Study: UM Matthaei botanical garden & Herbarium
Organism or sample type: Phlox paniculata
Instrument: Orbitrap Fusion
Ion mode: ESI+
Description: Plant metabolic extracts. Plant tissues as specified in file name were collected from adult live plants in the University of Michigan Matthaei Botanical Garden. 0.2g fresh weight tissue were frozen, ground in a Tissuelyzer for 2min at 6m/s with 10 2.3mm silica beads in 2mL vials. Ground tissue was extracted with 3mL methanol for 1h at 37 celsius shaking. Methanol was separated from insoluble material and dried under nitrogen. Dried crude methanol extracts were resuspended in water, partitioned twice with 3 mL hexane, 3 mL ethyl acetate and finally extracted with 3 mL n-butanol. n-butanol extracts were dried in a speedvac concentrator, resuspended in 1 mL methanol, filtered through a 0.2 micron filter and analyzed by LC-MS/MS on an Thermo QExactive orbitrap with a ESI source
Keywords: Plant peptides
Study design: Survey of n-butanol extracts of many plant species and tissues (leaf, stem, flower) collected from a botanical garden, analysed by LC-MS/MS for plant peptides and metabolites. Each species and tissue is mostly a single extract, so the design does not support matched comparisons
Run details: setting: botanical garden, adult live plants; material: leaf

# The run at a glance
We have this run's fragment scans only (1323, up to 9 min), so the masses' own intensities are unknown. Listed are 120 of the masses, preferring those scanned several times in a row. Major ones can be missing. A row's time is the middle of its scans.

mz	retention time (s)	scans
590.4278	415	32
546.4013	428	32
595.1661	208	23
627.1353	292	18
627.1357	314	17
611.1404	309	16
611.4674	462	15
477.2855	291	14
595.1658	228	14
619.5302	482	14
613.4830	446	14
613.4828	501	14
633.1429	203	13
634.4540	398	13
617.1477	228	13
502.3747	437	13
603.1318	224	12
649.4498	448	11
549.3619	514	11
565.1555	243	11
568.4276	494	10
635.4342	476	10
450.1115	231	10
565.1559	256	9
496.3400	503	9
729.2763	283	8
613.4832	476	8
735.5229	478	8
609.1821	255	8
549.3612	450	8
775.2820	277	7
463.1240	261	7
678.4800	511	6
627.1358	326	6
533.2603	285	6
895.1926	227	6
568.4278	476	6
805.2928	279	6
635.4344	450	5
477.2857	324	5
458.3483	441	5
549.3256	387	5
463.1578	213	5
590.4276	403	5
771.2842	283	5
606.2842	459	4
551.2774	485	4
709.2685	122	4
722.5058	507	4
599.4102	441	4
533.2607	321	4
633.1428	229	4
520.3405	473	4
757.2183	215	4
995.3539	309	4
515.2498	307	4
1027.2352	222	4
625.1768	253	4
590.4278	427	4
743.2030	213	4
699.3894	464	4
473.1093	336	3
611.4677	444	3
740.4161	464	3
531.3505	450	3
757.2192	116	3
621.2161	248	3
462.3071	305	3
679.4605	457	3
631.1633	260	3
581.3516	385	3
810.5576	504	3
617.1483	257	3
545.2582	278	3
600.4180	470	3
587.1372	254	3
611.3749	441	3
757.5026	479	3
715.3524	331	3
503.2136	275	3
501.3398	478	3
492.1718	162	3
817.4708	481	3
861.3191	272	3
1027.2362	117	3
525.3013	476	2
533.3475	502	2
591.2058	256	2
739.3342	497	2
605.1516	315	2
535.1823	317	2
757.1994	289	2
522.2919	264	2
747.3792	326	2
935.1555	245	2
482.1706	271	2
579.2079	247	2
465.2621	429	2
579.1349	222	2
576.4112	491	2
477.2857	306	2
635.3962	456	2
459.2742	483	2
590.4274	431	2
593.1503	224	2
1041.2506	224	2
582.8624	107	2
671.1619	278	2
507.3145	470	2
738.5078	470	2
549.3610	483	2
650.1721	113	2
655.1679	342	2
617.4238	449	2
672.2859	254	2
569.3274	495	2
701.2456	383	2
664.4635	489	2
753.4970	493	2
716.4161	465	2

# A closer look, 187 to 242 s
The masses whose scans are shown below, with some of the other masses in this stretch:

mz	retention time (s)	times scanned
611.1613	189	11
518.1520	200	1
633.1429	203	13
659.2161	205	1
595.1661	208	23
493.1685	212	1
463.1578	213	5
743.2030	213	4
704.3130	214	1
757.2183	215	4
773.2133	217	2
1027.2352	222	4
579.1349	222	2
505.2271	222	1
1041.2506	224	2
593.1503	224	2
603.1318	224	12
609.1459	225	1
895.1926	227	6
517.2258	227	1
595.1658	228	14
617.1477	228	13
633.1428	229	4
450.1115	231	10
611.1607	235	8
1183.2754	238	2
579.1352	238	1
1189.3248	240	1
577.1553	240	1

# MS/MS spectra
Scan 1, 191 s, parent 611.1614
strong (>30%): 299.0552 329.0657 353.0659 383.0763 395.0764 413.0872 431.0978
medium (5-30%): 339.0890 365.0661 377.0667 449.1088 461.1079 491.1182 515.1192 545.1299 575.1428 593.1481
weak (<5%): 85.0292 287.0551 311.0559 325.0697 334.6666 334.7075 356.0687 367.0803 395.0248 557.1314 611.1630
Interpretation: The ion is C27H31O16+. Estimated probability 1.00. Likely class: Flavonoids.
Assigned peaks: 287.0551 C15H11O6+ | 299.0552 C16H11O6+ | 329.0657 C17H13O7+ | 353.0659 C19H13O7+ | 367.0803 C20H15O7+ | 383.0763 C20H15O8+ | 413.0872 C21H17O9+ loss of C6H14O7 | 431.0978 C21H19O10+ loss of C6H12O6 | 449.1088 C21H21O11+ loss of C6H10O5 | 461.1079 C22H21O11+ loss of C5H10O5 | 491.1182 C23H23O12+ loss of C4H8O4 | 515.1192 C25H23O12+ | 545.1299 C26H25O13+ | 575.1428 C27H27O14+ loss of 2 H2O | 593.1481 C27H29O15+ loss of H2O | 611.1630 precursor

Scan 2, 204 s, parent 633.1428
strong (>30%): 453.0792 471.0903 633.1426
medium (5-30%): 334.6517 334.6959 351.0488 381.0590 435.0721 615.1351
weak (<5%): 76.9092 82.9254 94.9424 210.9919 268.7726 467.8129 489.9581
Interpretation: Tentatively Lutonarin, O=c1cc(-c2ccc(O)c(O)c2)oc2cc(OC3OC(CO)C(O)C(O)C3O)c(C3OC(CO)C(O)C(O)C3O)c(O)c12 or a related isomer (C27H30O16, [M+Na]+). Estimated probability 0.52. Likely class: Flavonoids.
Assigned peaks: 453.0792 C21H18NaO10+ loss of C6H12O6 | 471.0903 C21H20NaO11+ loss of C6H10O5 | 615.1351 C27H28NaO15+ loss of H2O | 633.1426 precursor
Chance of each structure for C27H30O16 [M+Na]+: Lutonarin, O=c1cc(-c2ccc(O)c(O)c2)oc2cc(OC3OC(CO)C(O)C(O)C3O)c(C3OC(CO)C(O)C(O)C3O)c(O)c12 (19%) | Meloside L, O=c1cc(-c2ccc(O)c(O)c2)oc2cc(O)c(C3OC(CO)C(O)C(O)C3OC3OC(CO)C(O)C(O)C3O)c(O)c12 (6%) | 2''-O-Galactopyranosylorientin, O=c1cc(-c2ccc(O)c(O)c2)oc2c(C3OC(CO)C(O)C(O)C3OC3OC(CO)C(O)C(O)C3O)c(O)cc(O)c12 (4%) | none of these (71%)

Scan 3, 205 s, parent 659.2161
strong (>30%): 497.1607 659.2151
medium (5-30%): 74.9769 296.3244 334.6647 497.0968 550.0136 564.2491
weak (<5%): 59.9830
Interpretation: Ion formula probably C27H40NaO17+. This ion alone may not settle the call.

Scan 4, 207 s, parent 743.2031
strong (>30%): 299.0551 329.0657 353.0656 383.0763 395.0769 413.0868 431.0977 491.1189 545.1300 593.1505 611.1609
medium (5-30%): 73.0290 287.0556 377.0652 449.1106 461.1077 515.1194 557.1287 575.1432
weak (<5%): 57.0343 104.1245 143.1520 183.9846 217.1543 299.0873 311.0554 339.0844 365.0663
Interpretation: The ion is C32H39O20+. Estimated probability 1.00. Likely class: Flavonoids.
Assigned peaks: 73.0290 C3H5O2+ | 287.0556 C15H11O6+ | 299.0551 C16H11O6+ | 311.0554 C17H11O6+ | 329.0657 C17H13O7+ | 353.0656 C19H13O7+ | 377.0652 C21H13O7+ | 383.0763 C20H15O8+ | 395.0769 C21H15O8+ | 413.0868 C21H17O9+ | 431.0977 C21H19O10+ | 449.1106 C21H21O11+ | 461.1077 C22H21O11+ | 491.1189 C23H23O12+ | 515.1194 C25H23O12+ | 545.1300 C26H25O13+ loss of C6H14O7 | 575.1432 C20H31O19+ loss of C12H8O | 593.1505 C27H29O15+ loss of C5H10O5 | 611.1609 C27H31O16+ loss of C5H8O4

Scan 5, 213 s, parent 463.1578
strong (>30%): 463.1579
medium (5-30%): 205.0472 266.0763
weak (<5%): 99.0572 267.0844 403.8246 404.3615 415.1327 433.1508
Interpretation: [M+Na]+ of C21H28O10; best candidate, uncertain: COc1cc(C(O)C(CO)Oc2c(OC)cc(C(O)C(O)CO)cc2OC)ccc1O. Estimated probability 0.61.
Assigned peaks: 205.0472 C9H10NaO4+ | 266.0763 C11H15NaO6+• | 267.0844 C11H16NaO6+ loss of C10H12O4 | 463.1579 precursor
Chance of each structure for C21H28O10 [M+Na]+: COc1cc(C(O)C(CO)Oc2c(OC)cc(C(O)C(O)CO)cc2OC)ccc1O (61%) | none of these (39%)

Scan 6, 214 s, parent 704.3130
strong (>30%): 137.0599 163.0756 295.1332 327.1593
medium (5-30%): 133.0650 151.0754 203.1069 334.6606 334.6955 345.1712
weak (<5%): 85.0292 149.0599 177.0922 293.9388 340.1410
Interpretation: Likely formula C32H46O16 ([M+NH4]+, ion C32H50NO16+). Estimated probability 0.99. Likely class: Lignan glycosides.
Assigned peaks: 133.0650 C9H9O+ | 137.0599 C8H9O2+ | 149.0599 C9H9O2+ | 151.0754 C9H11O2+ | 163.0756 C10H11O2+ | 203.1069 C13H15O2+ | 295.1332 C19H19O3+ | 327.1593 C20H23O4+ | 345.1712 C20H25O5+

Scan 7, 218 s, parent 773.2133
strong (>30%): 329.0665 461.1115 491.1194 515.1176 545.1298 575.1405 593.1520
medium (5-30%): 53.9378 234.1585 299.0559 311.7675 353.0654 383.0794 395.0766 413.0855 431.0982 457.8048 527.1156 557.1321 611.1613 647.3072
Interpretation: Likely formula C33H40O21 ([M+H]+, ion C33H41O21+). Estimated probability 0.98.
Assigned peaks: 299.0559 C16H11O6+ | 329.0665 C17H13O7+ | 353.0654 C19H13O7+ | 395.0766 C21H15O8+ | 413.0855 C21H17O9+ | 431.0982 C21H19O10+ | 491.1194 C23H23O12+ | 515.1176 C25H23O12+ | 545.1298 C26H25O13+ | 575.1405 C27H27O14+ loss of C6H14O7 | 593.1520 C27H29O15+ loss of C6H12O6 | 611.1613 C27H31O16+ loss of C6H10O5

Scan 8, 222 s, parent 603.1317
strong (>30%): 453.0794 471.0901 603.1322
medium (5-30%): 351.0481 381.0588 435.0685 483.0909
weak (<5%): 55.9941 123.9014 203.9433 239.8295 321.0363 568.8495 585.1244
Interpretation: Tentatively O=c1cc(-c2ccc(O)c(O)c2)oc2cc(O)c(C3OC(CO)C(O)C(O)C3OC3OCC(O)C(O)C3O)c(O)c12 or a related isomer (C26H28O15, [M+Na]+). Estimated probability 0.52. Likely class: Flavonoids.
Assigned peaks: 321.0363 C16H10NaO6+ | 351.0481 C17H12NaO7+ | 381.0588 C18H14NaO8+ | 435.0685 C21H16NaO9+ loss of C5H12O6 | 453.0794 C21H18NaO10+ loss of C5H10O5 | 471.0901 C21H20NaO11+ loss of C5H8O4 | 603.1322 precursor

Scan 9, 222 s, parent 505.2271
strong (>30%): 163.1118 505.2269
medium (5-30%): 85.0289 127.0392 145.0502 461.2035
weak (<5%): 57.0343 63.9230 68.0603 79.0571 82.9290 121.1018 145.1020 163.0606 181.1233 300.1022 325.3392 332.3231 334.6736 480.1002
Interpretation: Likely formula C23H36O12 ([M+H]+, ion C23H37O12+). Estimated probability 0.72.
Assigned peaks: 57.0343 C3H5O+ | 85.0289 C4H5O2+ | 121.1018 C9H13+ | 127.0392 C6H7O3+ | 145.0502 C6H9O4+ | 145.1020 C11H13+ | 163.0606 C6H11O5+ | 163.1118 C11H15O+ | 181.1233 C11H17O2+ | 461.2035 C21H33O11+ loss of C2H4O | 505.2269 precursor

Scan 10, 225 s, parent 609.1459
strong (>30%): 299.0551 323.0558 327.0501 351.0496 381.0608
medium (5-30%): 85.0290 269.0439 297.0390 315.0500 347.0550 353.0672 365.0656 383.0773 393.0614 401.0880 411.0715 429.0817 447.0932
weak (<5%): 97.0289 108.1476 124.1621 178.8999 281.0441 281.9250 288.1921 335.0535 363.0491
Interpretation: The ion is C27H29O16+. Estimated probability 1.00.
Assigned peaks: 85.0290 C4H5O2+ | 269.0439 C15H9O5+ | 297.0390 C16H9O6+ | 299.0551 C16H11O6+ | 315.0500 C16H11O7+ | 323.0558 C18H11O6+ | 327.0501 C17H11O7+ | 351.0496 C19H11O7+ | 353.0672 C19H13O7+ | 365.0656 C20H13O7+ | 381.0608 C20H13O8+ | 383.0773 C20H15O8+ | 401.0880 C20H17O9+ | 411.0715 C21H15O9+ loss of C6H14O7 | 429.0817 C21H17O10+ loss of C6H12O6 | 447.0932 C21H19O11+ loss of C6H10O5

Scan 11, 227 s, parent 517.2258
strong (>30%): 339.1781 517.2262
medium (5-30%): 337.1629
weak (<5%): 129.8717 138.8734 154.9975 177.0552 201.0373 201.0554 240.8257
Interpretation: Likely formula C22H38O12 ([M+Na]+, ion C22H38NaO12+). Estimated probability 0.97.
Assigned peaks: 177.0552 C10H9O3+ | 201.0373 C6H10NaO6+ | 201.0554 C12H9O3+ | 337.1629 C16H26NaO6+ loss of C6H12O6 | 339.1781 C16H28NaO6+ loss of C6H10O6 | 517.2262 precursor
Chance of each structure for C22H38O12 [M+Na]+: C=CC(C)(CCC=C(C)COC1OC(CO)C(O)C(O)C1O)OC1OC(CO)C(O)C(O)C1O (in silico) (15%) | CC(=CCOC1OC(CO)C(O)C(O)C1O)CCC=C(C)COC1OC(CO)C(O)C(O)C1O (13%) | none of these (72%)

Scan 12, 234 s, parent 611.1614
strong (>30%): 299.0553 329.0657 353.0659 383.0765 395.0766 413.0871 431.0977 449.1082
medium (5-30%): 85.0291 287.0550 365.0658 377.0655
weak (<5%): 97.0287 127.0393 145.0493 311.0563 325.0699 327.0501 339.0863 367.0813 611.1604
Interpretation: The ion is C27H31O16+. Estimated probability 1.00. Likely class: Flavonoids.
Assigned peaks: 85.0291 C4H5O2+ | 287.0550 C15H11O6+ | 299.0553 C16H11O6+ | 329.0657 C17H13O7+ | 339.0863 C19H15O6+ | 353.0659 C19H13O7+ | 383.0765 C20H15O8+ | 413.0871 C21H17O9+ loss of C6H14O7 | 431.0977 C21H19O10+ loss of C6H12O6 | 449.1082 C21H21O11+ loss of C6H10O5 | 611.1604 precursor

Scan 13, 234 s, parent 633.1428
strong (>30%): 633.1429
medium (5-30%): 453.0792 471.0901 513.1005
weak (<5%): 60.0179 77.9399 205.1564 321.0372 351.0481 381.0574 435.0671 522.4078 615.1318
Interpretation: Tentatively Lutonarin, O=c1cc(-c2ccc(O)c(O)c2)oc2cc(OC3OC(CO)C(O)C(O)C3O)c(C3OC(CO)C(O)C(O)C3O)c(O)c12 or a related isomer (C27H30O16, [M+Na]+). Estimated probability 0.53. Likely class: Flavonoids.
Assigned peaks: 205.1564 C12H22NaO+ | 321.0372 C16H10NaO6+ | 351.0481 C17H12NaO7+ | 381.0574 C18H14NaO8+ | 435.0671 C21H16NaO9+ loss of C6H14O7 | 453.0792 C21H18NaO10+ loss of C6H12O6 | 471.0901 C21H20NaO11+ loss of C6H10O5 | 513.1005 C23H22NaO12+ loss of C4H8O4 | 615.1318 C27H28NaO15+ loss of H2O | 633.1429 precursor
Chance of each structure for C27H30O16 [M+Na]+: Lutonarin, O=c1cc(-c2ccc(O)c(O)c2)oc2cc(OC3OC(CO)C(O)C(O)C3O)c(C3OC(CO)C(O)C(O)C3O)c(O)c12 (20%) | Meloside L, O=c1cc(-c2ccc(O)c(O)c2)oc2cc(O)c(C3OC(CO)C(O)C(O)C3OC3OC(CO)C(O)C(O)C3O)c(O)c12 (6%) | 2''-O-Galactopyranosylorientin, O=c1cc(-c2ccc(O)c(O)c2)oc2c(C3OC(CO)C(O)C(O)C3OC3OC(CO)C(O)C(O)C3O)c(O)cc(O)c12 (4%) | none of these (70%)

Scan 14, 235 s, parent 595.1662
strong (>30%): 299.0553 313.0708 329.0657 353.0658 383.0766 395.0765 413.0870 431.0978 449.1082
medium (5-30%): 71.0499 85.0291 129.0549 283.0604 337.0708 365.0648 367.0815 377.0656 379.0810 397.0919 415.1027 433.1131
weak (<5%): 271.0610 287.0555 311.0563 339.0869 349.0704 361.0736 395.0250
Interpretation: The ion is C27H31O15+. Estimated probability 1.00.
Assigned peaks: 71.0499 C4H7O+ | 85.0291 C4H5O2+ | 129.0549 C6H9O3+ | 283.0604 C16H11O5+ | 299.0553 C16H11O6+ | 313.0708 C17H13O6+ | 329.0657 C17H13O7+ | 337.0708 C19H13O6+ | 353.0658 C19H13O7+ | 367.0815 C20H15O7+ | 383.0766 C20H15O8+ | 397.0919 C21H17O8+ loss of C6H14O7 | 413.0870 C21H17O9+ loss of C6H14O6 | 415.1027 C21H19O9+ loss of C6H12O6 | 431.0978 C21H19O10+ loss of C6H12O5 | 433.1131 C21H21O10+ loss of C6H10O5 | 449.1082 C21H21O11+ loss of C6H10O4

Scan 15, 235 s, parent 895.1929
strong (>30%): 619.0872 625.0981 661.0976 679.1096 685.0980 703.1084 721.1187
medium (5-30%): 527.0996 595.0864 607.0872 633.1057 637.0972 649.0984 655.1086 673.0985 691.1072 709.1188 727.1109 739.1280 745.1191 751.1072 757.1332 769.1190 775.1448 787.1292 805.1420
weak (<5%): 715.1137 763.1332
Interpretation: Likely formula C42H38O22 ([M+H]+, ion C42H39O22+).

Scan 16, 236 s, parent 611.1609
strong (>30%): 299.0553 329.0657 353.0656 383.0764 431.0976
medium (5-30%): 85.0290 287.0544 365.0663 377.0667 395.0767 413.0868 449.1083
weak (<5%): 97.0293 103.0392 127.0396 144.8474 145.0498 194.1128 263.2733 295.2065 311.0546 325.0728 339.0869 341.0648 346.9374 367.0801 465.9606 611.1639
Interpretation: The ion is C27H31O16+. Estimated probability 1.00. Likely class: Flavonoids.
Assigned peaks: 85.0290 C4H5O2+ | 287.0544 C15H11O6+ | 299.0553 C16H11O6+ | 311.0546 C17H11O6+ | 329.0657 C17H13O7+ | 353.0656 C19H13O7+ | 383.0764 C20H15O8+ | 413.0868 C21H17O9+ loss of C6H14O7 | 431.0976 C21H19O10+ loss of C6H12O6 | 449.1083 C21H21O11+ loss of C6H10O5 | 611.1639 precursor

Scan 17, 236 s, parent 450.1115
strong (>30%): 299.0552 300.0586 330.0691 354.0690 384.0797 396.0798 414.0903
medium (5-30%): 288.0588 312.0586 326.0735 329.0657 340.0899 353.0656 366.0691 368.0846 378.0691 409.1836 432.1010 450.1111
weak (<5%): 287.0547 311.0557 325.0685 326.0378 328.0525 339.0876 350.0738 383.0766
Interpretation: Level 4: C21H14F2N7O3+.
Assigned peaks: 288.0588 C14H8F2N3O2+ loss of C7H6N4O | 340.0899 C18H12F2N3O2+ loss of C3H2N4O | 354.0690 C18H10F2N3O3+ loss of C3H4N4 | 366.0691 C19H10F2N3O3+ loss of C2H4N4 | 368.0846 C19H12F2N3O3+ loss of C2H2N4 | 414.0903 C21H10F2N7O+ loss of 2 H2O | 432.1010 C21H12F2N7O2+ loss of H2O | 450.1111 precursor

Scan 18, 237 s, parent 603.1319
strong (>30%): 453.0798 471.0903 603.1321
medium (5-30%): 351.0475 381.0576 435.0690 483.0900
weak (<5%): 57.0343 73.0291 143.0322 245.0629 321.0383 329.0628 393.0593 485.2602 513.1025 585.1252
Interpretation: The ion is C26H28NaO15+. Estimated probability 1.00. Likely class: Flavonoids.
Assigned peaks: 351.0475 C17H12NaO7+ | 381.0576 C18H14NaO8+ | 435.0690 C21H16NaO9+ loss of C5H12O6 | 471.0903 C21H20NaO11+ loss of C5H8O4 | 483.0900 C22H20NaO11+ loss of C4H8O4 | 603.1321 precursor

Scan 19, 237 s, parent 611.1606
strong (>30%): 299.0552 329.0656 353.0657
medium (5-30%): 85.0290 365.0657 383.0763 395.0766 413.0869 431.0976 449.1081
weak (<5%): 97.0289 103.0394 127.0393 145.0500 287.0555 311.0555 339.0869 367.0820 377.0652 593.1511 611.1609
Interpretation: The ion is C27H31O16+. Estimated probability 1.00. Likely class: Flavonoids.
Assigned peaks: 85.0290 C4H5O2+ | 103.0394 C4H7O3+ | 299.0552 C16H11O6+ | 329.0656 C17H13O7+ | 353.0657 C19H13O7+ | 383.0763 C20H15O8+ | 413.0869 C21H17O9+ loss of C6H14O7 | 431.0976 C21H19O10+ loss of C6H12O6 | 449.1081 C21H21O11+ loss of C6H10O5 | 611.1609 precursor

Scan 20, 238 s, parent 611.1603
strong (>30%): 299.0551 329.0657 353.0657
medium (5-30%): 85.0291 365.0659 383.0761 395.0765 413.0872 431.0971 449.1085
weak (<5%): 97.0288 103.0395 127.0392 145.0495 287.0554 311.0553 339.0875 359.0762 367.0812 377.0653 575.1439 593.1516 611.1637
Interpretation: The ion is C27H31O16+. Estimated probability 1.00.
Assigned peaks: 85.0291 C4H5O2+ | 299.0551 C16H11O6+ | 329.0657 C17H13O7+ | 353.0657 C19H13O7+ | 383.0761 C20H15O8+ | 413.0872 C21H17O9+ loss of C6H14O7 | 431.0971 C21H19O10+ loss of C6H12O6 | 449.1085 C21H21O11+ loss of C6H10O5 | 611.1637 precursor

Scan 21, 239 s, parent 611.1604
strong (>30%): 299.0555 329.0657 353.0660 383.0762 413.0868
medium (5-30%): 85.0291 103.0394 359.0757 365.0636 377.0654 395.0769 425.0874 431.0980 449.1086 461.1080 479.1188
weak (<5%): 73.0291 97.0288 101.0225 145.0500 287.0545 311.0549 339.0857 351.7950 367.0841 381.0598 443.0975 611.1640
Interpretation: The ion is C27H31O16+. Estimated probability 1.00. Likely class: Flavonoids.
Assigned peaks: 85.0291 C4H5O2+ | 103.0394 C4H7O3+ | 299.0555 C16H11O6+ | 329.0657 C17H13O7+ | 353.0660 C19H13O7+ | 359.0757 C18H15O8+ | 383.0762 C20H15O8+ | 413.0868 C21H17O9+ loss of C6H14O7 | 431.0980 C21H19O10+ loss of C6H12O6 | 443.0975 C22H19O10+ loss of C5H12O6 | 449.1086 C21H21O11+ loss of C6H10O5 | 461.1080 C22H21O11+ loss of C5H10O5 | 479.1188 C22H23O12+ loss of C5H8O4 | 611.1640 precursor

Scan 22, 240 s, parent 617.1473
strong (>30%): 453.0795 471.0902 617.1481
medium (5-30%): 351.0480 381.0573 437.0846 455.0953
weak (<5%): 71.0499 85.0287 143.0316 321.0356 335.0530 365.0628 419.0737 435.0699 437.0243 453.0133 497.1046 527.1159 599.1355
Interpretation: Likely 2''-O-rhamnosylisoorietin, CC1OC(OC2C(c3c(O)cc4oc(-c5ccc(O)c(O)c5)cc(=O)c4c3O)OC(CO)C(O)C2O)C(O)C(O)C1O or a close isomer (C27H30O15, [M+Na]+). Estimated probability 0.87.
Assigned peaks: 351.0480 C17H12NaO7+ | 365.0628 C18H14NaO7+ | 381.0573 C18H14NaO8+ | 435.0699 C21H16NaO9+ loss of C6H14O6 | 437.0846 C21H18NaO9+ loss of C6H12O6 | 453.0795 C21H18NaO10+ loss of C6H12O5 | 455.0953 C21H20NaO10+ loss of C6H10O5 | 471.0902 C21H20NaO11+ loss of C6H10O4 | 497.1046 C23H22NaO11+ loss of C4H8O4 | 617.1481 precursor
Chance of each structure for C27H30O15 [M+Na]+: 2''-O-rhamnosylisoorietin, CC1OC(OC2C(c3c(O)cc4oc(-c5ccc(O)c(O)c5)cc(=O)c4c3O)OC(CO)C(O)C2O)C(O)C(O)C1O (26%) | Orientin 2''-O-rhamnoside, CC1OC(OC2C(c3c(O)cc(O)c4c(=O)cc(-c5ccc(O)c(O)c5)oc34)OC(CO)C(O)C2O)C(O)C(O)C1O (6%) | CC1OC(OC2C(c3c(O)cc(O)c4c(=O)c(O)c(-c5ccc(O)cc5)oc34)OC(CO)C(O)C2O)C(O)C(O)C1O (3%) | none of these (65%)

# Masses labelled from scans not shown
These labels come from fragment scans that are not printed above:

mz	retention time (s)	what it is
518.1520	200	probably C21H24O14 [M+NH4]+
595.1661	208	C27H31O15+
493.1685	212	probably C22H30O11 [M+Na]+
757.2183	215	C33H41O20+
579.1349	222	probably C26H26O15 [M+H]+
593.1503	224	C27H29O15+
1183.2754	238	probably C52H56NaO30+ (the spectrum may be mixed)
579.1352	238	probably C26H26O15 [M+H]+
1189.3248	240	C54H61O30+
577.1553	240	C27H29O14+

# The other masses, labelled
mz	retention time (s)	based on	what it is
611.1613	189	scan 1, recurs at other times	C27H31O16+ (perhaps background, or a peak's tail)
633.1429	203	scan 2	tentatively Lutonarin or an isomer, C27H30O16 [M+Na]+
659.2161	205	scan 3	tentatively C27H40NaO17+
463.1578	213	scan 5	tentatively COc1cc(C(O)C(CO)Oc2c(OC)cc(C(O)C(O)CO)cc2OC)ccc1O, C21H28O10 [M+Na]+
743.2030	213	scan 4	C32H39O20+
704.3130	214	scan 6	probably C32H46O16 [M+NH4]+
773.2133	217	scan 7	probably C33H40O21 [M+H]+
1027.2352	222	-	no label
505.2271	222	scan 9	probably C23H36O12 [M+H]+
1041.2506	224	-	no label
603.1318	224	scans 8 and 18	tentatively O=c1cc(-c2ccc(O)c(O)c2)oc2cc(O)c(C3OC(CO)C(O)C(O)C3OC3OCC(O)C(O)C3O)c(O)c12 or an isomer, C26H28O15 [M+Na]+
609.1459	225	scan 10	C27H29O16+
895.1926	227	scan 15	probably C42H38O22 [M+H]+
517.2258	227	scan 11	probably C22H38O12 [M+Na]+
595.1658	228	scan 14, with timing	probably [M+H]+ of the molecule that gives 617.1477 (likely 2''-O-rhamnosylisoorietin or an isomer)
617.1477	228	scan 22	likely 2''-O-rhamnosylisoorietin or an isomer, C27H30O15 [M+Na]+
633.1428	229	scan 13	tentatively Lutonarin or an isomer, C27H30O16 [M+Na]+
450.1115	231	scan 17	C21H14F2N7O3+
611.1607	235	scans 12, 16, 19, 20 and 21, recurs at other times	C27H31O16+ (perhaps background, or a peak's tail)

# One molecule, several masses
- At 228 s, 2 masses probably come from one molecule, likely 2''-O-rhamnosylisoorietin or an isomer (C27H30O15): 617.1477 [M+Na]+ and 595.1658 [M+H]+.